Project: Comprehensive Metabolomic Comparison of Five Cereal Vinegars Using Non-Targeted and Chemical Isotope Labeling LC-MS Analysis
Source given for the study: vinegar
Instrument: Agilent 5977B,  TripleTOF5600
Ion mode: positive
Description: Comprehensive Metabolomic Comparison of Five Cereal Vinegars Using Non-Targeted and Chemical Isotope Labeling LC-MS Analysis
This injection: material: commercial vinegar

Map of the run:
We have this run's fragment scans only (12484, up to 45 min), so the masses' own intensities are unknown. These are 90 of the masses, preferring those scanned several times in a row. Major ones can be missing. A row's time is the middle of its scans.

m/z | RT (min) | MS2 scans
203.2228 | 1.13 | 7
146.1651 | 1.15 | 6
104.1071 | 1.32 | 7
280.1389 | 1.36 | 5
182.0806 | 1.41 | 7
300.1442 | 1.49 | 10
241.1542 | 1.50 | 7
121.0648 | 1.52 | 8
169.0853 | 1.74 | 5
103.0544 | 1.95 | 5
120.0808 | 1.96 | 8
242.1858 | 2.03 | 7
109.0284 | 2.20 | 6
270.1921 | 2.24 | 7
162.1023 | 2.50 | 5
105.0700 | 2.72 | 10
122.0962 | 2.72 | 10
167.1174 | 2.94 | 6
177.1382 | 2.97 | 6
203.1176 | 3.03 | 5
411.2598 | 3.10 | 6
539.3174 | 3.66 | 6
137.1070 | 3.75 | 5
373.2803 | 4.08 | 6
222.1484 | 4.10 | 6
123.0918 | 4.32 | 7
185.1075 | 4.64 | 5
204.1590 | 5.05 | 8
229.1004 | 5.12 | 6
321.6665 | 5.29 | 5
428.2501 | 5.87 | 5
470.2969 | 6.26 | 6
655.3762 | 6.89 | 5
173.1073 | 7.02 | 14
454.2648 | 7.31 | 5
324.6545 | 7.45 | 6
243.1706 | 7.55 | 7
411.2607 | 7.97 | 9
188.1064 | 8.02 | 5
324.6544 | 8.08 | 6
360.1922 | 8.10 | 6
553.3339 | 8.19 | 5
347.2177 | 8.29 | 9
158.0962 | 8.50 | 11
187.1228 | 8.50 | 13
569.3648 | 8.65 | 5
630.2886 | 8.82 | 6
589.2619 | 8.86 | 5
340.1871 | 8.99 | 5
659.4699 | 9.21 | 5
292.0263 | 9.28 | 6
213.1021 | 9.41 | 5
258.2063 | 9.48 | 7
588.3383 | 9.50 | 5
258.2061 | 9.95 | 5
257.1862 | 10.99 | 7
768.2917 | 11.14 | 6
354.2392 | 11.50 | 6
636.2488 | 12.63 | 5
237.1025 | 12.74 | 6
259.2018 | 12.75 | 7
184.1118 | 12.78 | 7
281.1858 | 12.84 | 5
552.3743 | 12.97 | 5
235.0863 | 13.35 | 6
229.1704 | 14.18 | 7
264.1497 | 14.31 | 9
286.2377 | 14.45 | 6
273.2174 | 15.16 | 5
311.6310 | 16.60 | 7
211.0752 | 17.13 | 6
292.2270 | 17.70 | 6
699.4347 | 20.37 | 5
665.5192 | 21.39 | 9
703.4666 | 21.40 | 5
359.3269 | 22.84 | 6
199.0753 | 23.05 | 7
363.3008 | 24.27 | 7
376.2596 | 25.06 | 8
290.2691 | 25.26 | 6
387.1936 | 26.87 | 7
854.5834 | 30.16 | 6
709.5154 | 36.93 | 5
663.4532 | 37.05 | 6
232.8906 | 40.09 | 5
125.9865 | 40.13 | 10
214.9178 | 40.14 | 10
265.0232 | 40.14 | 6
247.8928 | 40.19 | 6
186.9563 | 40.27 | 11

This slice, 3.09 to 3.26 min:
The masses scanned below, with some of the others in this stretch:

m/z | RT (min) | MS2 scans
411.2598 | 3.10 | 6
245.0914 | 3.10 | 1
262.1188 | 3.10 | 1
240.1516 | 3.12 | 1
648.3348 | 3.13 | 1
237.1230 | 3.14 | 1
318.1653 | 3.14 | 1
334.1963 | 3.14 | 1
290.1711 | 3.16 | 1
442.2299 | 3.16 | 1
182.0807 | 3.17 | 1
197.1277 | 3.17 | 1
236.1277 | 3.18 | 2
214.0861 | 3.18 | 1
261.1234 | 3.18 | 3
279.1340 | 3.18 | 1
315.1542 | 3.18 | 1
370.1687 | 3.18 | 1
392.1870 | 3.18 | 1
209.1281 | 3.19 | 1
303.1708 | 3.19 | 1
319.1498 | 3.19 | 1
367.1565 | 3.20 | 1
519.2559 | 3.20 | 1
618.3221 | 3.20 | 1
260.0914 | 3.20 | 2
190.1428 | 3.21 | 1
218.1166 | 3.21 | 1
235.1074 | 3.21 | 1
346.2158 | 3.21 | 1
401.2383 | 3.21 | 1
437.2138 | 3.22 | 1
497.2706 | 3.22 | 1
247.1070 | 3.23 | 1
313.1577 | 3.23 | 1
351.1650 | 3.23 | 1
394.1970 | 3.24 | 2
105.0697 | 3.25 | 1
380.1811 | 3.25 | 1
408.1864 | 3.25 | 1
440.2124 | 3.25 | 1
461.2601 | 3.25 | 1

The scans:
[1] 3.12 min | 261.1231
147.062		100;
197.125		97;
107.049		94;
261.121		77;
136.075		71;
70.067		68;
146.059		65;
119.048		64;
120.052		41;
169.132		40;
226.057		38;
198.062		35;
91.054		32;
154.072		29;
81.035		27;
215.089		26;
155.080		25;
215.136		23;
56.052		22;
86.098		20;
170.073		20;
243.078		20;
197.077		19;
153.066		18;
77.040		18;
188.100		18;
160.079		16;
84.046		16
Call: Composition C14H17N2O3+; not identified further. Some main peaks are unassigned, so the spectrum may be mixed.

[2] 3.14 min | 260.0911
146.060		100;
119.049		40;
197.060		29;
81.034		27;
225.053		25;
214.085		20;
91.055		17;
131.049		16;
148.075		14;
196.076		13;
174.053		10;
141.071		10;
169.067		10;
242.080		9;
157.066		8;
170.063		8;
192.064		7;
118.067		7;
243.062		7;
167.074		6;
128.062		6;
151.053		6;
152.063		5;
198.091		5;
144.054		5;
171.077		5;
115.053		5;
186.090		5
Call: C14H14NO4+; most likely C14H13NO4 as [M+H]+. No structure assigned. Confidence 0.98.
Assigned peaks: 242.080 = C14H12NO3+ (loss of H2O) | 214.085 = C13H12NO2+ (loss of CH2O2) | 198.091 = C13H12NO+ (loss of CH2O3) | 197.060 = C13H9O2+ (loss of CH5NO2) | 196.076 = C13H10NO+ (loss of CH2O2 + H2O) | 192.064 = C10H10NO3+ (loss of C4H4O) | 157.066 = C11H9O+ | 151.053 = C12H7+ | 148.075 = C9H10NO+ | 146.060 = C9H8NO+ | 141.071 = C11H9+ | 131.049 = C9H7O+ | 119.049 = C8H7O+ | 115.053 = C9H7+ | 91.055 = C7H7+ | 81.034 = C5H5O+

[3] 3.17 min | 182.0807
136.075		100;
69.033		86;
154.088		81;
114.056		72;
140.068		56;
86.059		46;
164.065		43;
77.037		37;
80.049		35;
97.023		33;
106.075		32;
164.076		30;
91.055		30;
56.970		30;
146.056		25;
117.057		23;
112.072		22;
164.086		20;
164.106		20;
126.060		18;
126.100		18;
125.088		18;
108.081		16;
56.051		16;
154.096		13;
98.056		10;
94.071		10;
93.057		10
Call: Losses from the precursor: CH2O2 to 136.075, C2H2O3 to 108.081. Fragments with one fitting formula: 114.056 C5H8NO2+, 108.081 C7H10N+, 91.055 C7H7+, 86.059 C4H8NO+, 80.049 C5H6N+. Possible markers: 91.055 (benzyl or tropylium). No confident formula. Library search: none.

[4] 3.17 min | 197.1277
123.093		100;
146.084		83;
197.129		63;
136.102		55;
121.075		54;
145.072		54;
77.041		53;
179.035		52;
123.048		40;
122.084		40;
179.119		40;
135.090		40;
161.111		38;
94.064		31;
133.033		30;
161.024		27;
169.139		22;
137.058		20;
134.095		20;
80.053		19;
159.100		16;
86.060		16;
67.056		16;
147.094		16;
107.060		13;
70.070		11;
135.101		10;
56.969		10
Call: C10H17N2O2+; most likely C10H16N2O2 as [M+H]+. No structure assigned. Some main peaks are unassigned, so the spectrum may be mixed.

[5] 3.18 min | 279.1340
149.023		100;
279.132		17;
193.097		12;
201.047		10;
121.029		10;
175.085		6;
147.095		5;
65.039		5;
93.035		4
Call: Ion formula probably C14H19N2O4+. Confidence 0.61.
Assigned peaks: 279.132 = precursor | 193.097 = C10H13N2O2+ (loss of C4H6O2) | 175.085 = C10H11N2O+ | 149.023 = C8H5O3+ | 121.029 = C7H5O2+ | 93.035 = C6H5O+ | 65.039 = C5H5+

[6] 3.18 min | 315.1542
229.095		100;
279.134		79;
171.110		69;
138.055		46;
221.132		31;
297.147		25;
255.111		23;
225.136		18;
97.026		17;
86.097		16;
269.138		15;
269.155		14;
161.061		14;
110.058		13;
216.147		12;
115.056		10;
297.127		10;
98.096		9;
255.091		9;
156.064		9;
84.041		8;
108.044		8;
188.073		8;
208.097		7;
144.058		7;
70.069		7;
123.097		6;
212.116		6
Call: Composition C14H23N2O6+; not identified further. Another ion of the same compound would help confirm this. Confidence 0.96.
Assigned peaks: 279.134 = C14H19N2O4+ (loss of 2 H2O) | 255.111 = C12H17NO5+• | 229.095 = C10H15NO5+• | 225.136 = C12H19NO3+• | 208.097 = C11H14NO3+ | 161.061 = C10H9O2+ | 138.055 = C7H8NO2+ | 108.044 = C6H6NO+ | 98.096 = C6H12N+ | 86.097 = C5H12N+

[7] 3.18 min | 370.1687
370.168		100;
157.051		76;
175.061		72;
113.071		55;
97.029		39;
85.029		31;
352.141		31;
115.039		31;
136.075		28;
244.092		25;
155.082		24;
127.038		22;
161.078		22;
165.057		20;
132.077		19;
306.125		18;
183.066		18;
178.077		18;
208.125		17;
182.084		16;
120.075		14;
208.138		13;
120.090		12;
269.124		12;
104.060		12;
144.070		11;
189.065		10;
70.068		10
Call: Fragments with one fitting formula: 115.039 C5H7O3+, 113.071 C5H9N2O+, 85.029 C4H5O2+. No confident formula. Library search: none.

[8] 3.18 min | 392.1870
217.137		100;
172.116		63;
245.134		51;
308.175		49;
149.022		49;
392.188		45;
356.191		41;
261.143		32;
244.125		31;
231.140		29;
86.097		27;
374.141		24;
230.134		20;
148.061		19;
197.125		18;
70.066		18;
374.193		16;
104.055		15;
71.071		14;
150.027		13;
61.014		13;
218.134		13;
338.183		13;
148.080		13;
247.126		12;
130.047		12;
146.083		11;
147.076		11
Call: Losses from the precursor: C6H10O5 to 230.134. Fragments with one fitting formula: 86.097 C5H12N+, 70.066 C4H8N+. Possible markers: 86.097 (leucine or isoleucine immonium), 70.066 (proline immonium). No confident formula. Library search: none.

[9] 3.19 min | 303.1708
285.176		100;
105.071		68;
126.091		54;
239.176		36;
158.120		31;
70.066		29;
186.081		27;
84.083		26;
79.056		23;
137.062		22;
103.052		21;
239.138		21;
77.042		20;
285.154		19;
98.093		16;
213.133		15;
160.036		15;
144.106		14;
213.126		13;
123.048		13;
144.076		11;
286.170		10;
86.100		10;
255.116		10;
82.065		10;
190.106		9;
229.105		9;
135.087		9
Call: Ion formula probably C17H23N2O3+. This spectrum alone may not be enough to confirm it.

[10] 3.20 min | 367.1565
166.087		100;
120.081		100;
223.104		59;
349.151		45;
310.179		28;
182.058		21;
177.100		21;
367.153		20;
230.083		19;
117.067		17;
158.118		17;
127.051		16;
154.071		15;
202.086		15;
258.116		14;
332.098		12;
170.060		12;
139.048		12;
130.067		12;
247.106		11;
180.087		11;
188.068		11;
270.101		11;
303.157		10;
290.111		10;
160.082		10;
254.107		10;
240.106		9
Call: Fragments with one fitting formula: 120.081 C8H10N+. Possible markers: 120.081 (phenylalanine immonium). No confident formula. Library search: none.

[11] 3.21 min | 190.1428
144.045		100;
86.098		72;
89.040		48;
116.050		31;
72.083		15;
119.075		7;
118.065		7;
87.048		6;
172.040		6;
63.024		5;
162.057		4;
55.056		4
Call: No confident formula. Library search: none.

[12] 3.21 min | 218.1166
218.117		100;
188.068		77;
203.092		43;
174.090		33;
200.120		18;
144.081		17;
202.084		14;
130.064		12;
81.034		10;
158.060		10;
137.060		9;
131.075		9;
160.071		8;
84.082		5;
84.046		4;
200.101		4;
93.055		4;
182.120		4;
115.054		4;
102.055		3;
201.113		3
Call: Ion formula probably C13H16NO2+. Another ion of the same compound would help confirm this.

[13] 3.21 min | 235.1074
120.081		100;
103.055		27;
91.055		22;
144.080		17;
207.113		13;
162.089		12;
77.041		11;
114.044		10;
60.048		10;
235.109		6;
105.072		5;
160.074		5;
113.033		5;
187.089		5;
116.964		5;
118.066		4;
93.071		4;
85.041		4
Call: C12H15N2O3+; most likely C12H14N2O3 as [M+H]+. No structure assigned. Confidence 0.95. Likely class: Carboxylic acids and derivatives.
Assigned peaks: 235.109 = precursor | 207.113 = C11H15N2O2+ (loss of CO) | 144.080 = C10H10N+ (loss of C2H5NO3) | 120.081 = C8H10N+ | 118.066 = C8H8N+ | 103.055 = C8H7+ | 91.055 = C7H7+
Candidates for C12H14N2O3 [M+H]+, with the chance of each: CYCLO(-PHE-SER), O=C1NC(Cc2ccccc2)C(=O)NC1CO 43% | 6-benzyl-3-hydroxy-3-methylpiperazine-2,5-dione, CC1(O)NC(=O)C(Cc2ccccc2)NC1=O 6% | NC(CO)C1=NC(Cc2ccccc2)C(=O)O1 (in silico) 3% | none of these 48%

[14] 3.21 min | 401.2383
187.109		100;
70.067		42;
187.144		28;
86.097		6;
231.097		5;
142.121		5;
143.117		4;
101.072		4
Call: C18H33N4O6+; most likely C18H32N4O6 as [M+H]+. No structure assigned. Confidence 0.98. Likely class: Polypeptides.
Assigned peaks: 231.097 = C9H15N2O5+ | 187.144 = C9H19N2O2+ | 187.109 = C8H15N2O3+ | 143.117 = C7H15N2O+ | 101.072 = C4H9N2O+ | 86.097 = C5H12N+
Candidates for C18H32N4O6 [M+H]+, with the chance of each: CCC(C)C(NC(=O)C(N)C(C)O)C(=O)N1CCCC1C(=O)NC(C)C(=O)O (in silico) 8% | CC(C)CC(NC(=O)C(N)C(C)O)C(=O)N1CCCC1C(=O)NC(C)C(=O)O (in silico) 6% | none of these 86%

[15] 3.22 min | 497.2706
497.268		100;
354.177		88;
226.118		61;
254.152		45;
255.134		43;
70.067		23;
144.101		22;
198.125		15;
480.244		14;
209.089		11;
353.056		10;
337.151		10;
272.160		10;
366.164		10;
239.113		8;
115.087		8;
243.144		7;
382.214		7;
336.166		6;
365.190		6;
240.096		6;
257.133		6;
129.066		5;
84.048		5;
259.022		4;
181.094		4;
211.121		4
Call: Losses from the precursor: NH3 to 480.244. Fragments with one fitting formula: 115.087 C5H11N2O+. Candidate ion formulas, none certain: C22H37N6O7+, score 0.13. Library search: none.

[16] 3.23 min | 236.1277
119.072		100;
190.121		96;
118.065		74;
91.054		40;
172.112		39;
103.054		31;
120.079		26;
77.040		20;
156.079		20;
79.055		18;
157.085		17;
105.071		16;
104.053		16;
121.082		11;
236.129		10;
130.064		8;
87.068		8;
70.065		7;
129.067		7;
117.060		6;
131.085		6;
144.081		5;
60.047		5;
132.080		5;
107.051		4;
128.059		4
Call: C13H18NO3+; most likely C13H17NO3 as [M+H]+. No structure assigned. Confidence 0.97. Likely class: Carboxylic acids and derivatives.
Assigned peaks: 236.129 = precursor | 190.121 = C12H16NO+ (loss of CH2O2) | 172.112 = C12H14N+ (loss of CH2O2 + H2O) | 157.085 = C8H13O3+ (loss of C5H5N) | 144.081 = C10H10N+ (loss of C3H8O3) | 132.080 = C9H10N+ | 131.085 = C10H11+ | 119.072 = C8H9N+• | 118.065 = C8H8N+ | 105.071 = C8H9+ | 103.054 = C8H7+ | 91.054 = C7H7+ | 79.055 = C6H7+ | 77.040 = C6H5+ | 70.065 = C4H8N+

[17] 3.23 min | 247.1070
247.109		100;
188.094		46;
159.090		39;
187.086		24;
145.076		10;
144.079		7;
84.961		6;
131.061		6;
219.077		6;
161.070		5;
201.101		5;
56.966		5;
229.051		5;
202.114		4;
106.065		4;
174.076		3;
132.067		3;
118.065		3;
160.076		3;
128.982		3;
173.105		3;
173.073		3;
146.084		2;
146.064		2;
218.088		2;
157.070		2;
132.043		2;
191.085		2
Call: C13H15N2O3+; most likely C13H14N2O3 as [M+H]+. No structure assigned. Confidence 0.96.
Assigned peaks: 247.109 = precursor | 219.077 = C11H11N2O3+ (loss of C2H4) | 201.101 = C12H13N2O+ (loss of CH2O2) | 188.094 = C11H12N2O+• | 187.086 = C11H11N2O+ (loss of C2H4O2) | 161.070 = C9H9N2O+ (loss of C4H6O2) | 160.076 = C10H10NO+ (loss of C3H5NO2) | 145.076 = C9H9N2+ | 132.067 = C5H10NO3+ | 131.061 = C8H7N2+ | 118.065 = C8H8N+ | 106.065 = C7H8N+

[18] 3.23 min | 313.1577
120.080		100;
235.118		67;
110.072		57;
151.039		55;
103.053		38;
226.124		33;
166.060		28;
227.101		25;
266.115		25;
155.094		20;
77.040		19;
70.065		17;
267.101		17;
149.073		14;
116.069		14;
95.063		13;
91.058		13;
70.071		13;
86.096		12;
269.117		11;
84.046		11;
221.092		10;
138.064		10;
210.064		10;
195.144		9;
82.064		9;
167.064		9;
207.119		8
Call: Fragments with one fitting formula: 86.096 C5H12N+, 70.065 C4H8N+. Possible markers: 70.065 (proline immonium). No confident formula. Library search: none.

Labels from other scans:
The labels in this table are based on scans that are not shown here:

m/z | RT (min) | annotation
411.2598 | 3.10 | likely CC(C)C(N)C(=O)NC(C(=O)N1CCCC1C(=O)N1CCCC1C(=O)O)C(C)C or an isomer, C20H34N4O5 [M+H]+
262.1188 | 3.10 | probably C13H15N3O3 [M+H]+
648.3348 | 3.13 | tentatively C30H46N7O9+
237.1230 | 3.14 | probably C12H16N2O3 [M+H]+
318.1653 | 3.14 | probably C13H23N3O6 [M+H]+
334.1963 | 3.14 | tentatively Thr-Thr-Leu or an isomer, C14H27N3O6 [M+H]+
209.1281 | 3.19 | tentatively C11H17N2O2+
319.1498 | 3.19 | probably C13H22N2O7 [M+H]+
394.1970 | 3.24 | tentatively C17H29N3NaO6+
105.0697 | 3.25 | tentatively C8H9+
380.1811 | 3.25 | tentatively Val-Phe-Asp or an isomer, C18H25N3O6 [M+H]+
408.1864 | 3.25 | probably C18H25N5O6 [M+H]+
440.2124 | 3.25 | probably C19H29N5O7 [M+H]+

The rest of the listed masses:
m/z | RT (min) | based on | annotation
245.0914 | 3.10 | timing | probably [M+H-NH3]+ of the molecule that gives 262.1188 (C13H15N3O3)
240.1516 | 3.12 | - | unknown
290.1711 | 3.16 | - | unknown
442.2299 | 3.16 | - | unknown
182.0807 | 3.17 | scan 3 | unknown
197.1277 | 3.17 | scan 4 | probably C10H16N2O2 [M+H]+ (the spectrum may be mixed)
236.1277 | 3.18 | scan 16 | probably C13H17NO3 [M+H]+
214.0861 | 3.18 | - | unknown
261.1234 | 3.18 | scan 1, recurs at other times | probably C14H17N2O3+ (the spectrum may be mixed) (perhaps background, or a peak's tail)
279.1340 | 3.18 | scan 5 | tentatively C14H19N2O4+
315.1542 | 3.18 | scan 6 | probably C14H23N2O6+
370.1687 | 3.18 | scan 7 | unknown
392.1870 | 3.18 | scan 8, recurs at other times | unknown (perhaps background, or a peak's tail)
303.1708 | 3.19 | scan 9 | tentatively C17H23N2O3+
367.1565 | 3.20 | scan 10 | unknown
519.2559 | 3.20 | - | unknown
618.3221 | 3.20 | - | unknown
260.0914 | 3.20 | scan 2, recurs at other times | probably C14H13NO4 [M+H]+ (perhaps background, or a peak's tail)
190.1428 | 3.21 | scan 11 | unknown
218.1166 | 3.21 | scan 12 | tentatively C13H16NO2+
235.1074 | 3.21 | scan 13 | probably C12H14N2O3 [M+H]+
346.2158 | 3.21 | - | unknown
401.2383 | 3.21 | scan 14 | probably C18H32N4O6 [M+H]+
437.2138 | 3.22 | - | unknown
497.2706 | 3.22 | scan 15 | unknown
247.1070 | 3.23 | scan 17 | probably C13H14N2O3 [M+H]+
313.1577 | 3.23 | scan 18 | unknown
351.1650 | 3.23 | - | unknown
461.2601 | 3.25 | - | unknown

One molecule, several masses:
- At 3.10 min, 2 masses probably come from one molecule, C13H15N3O3: 262.1188 [M+H]+ and 245.0914 [M+H-NH3]+.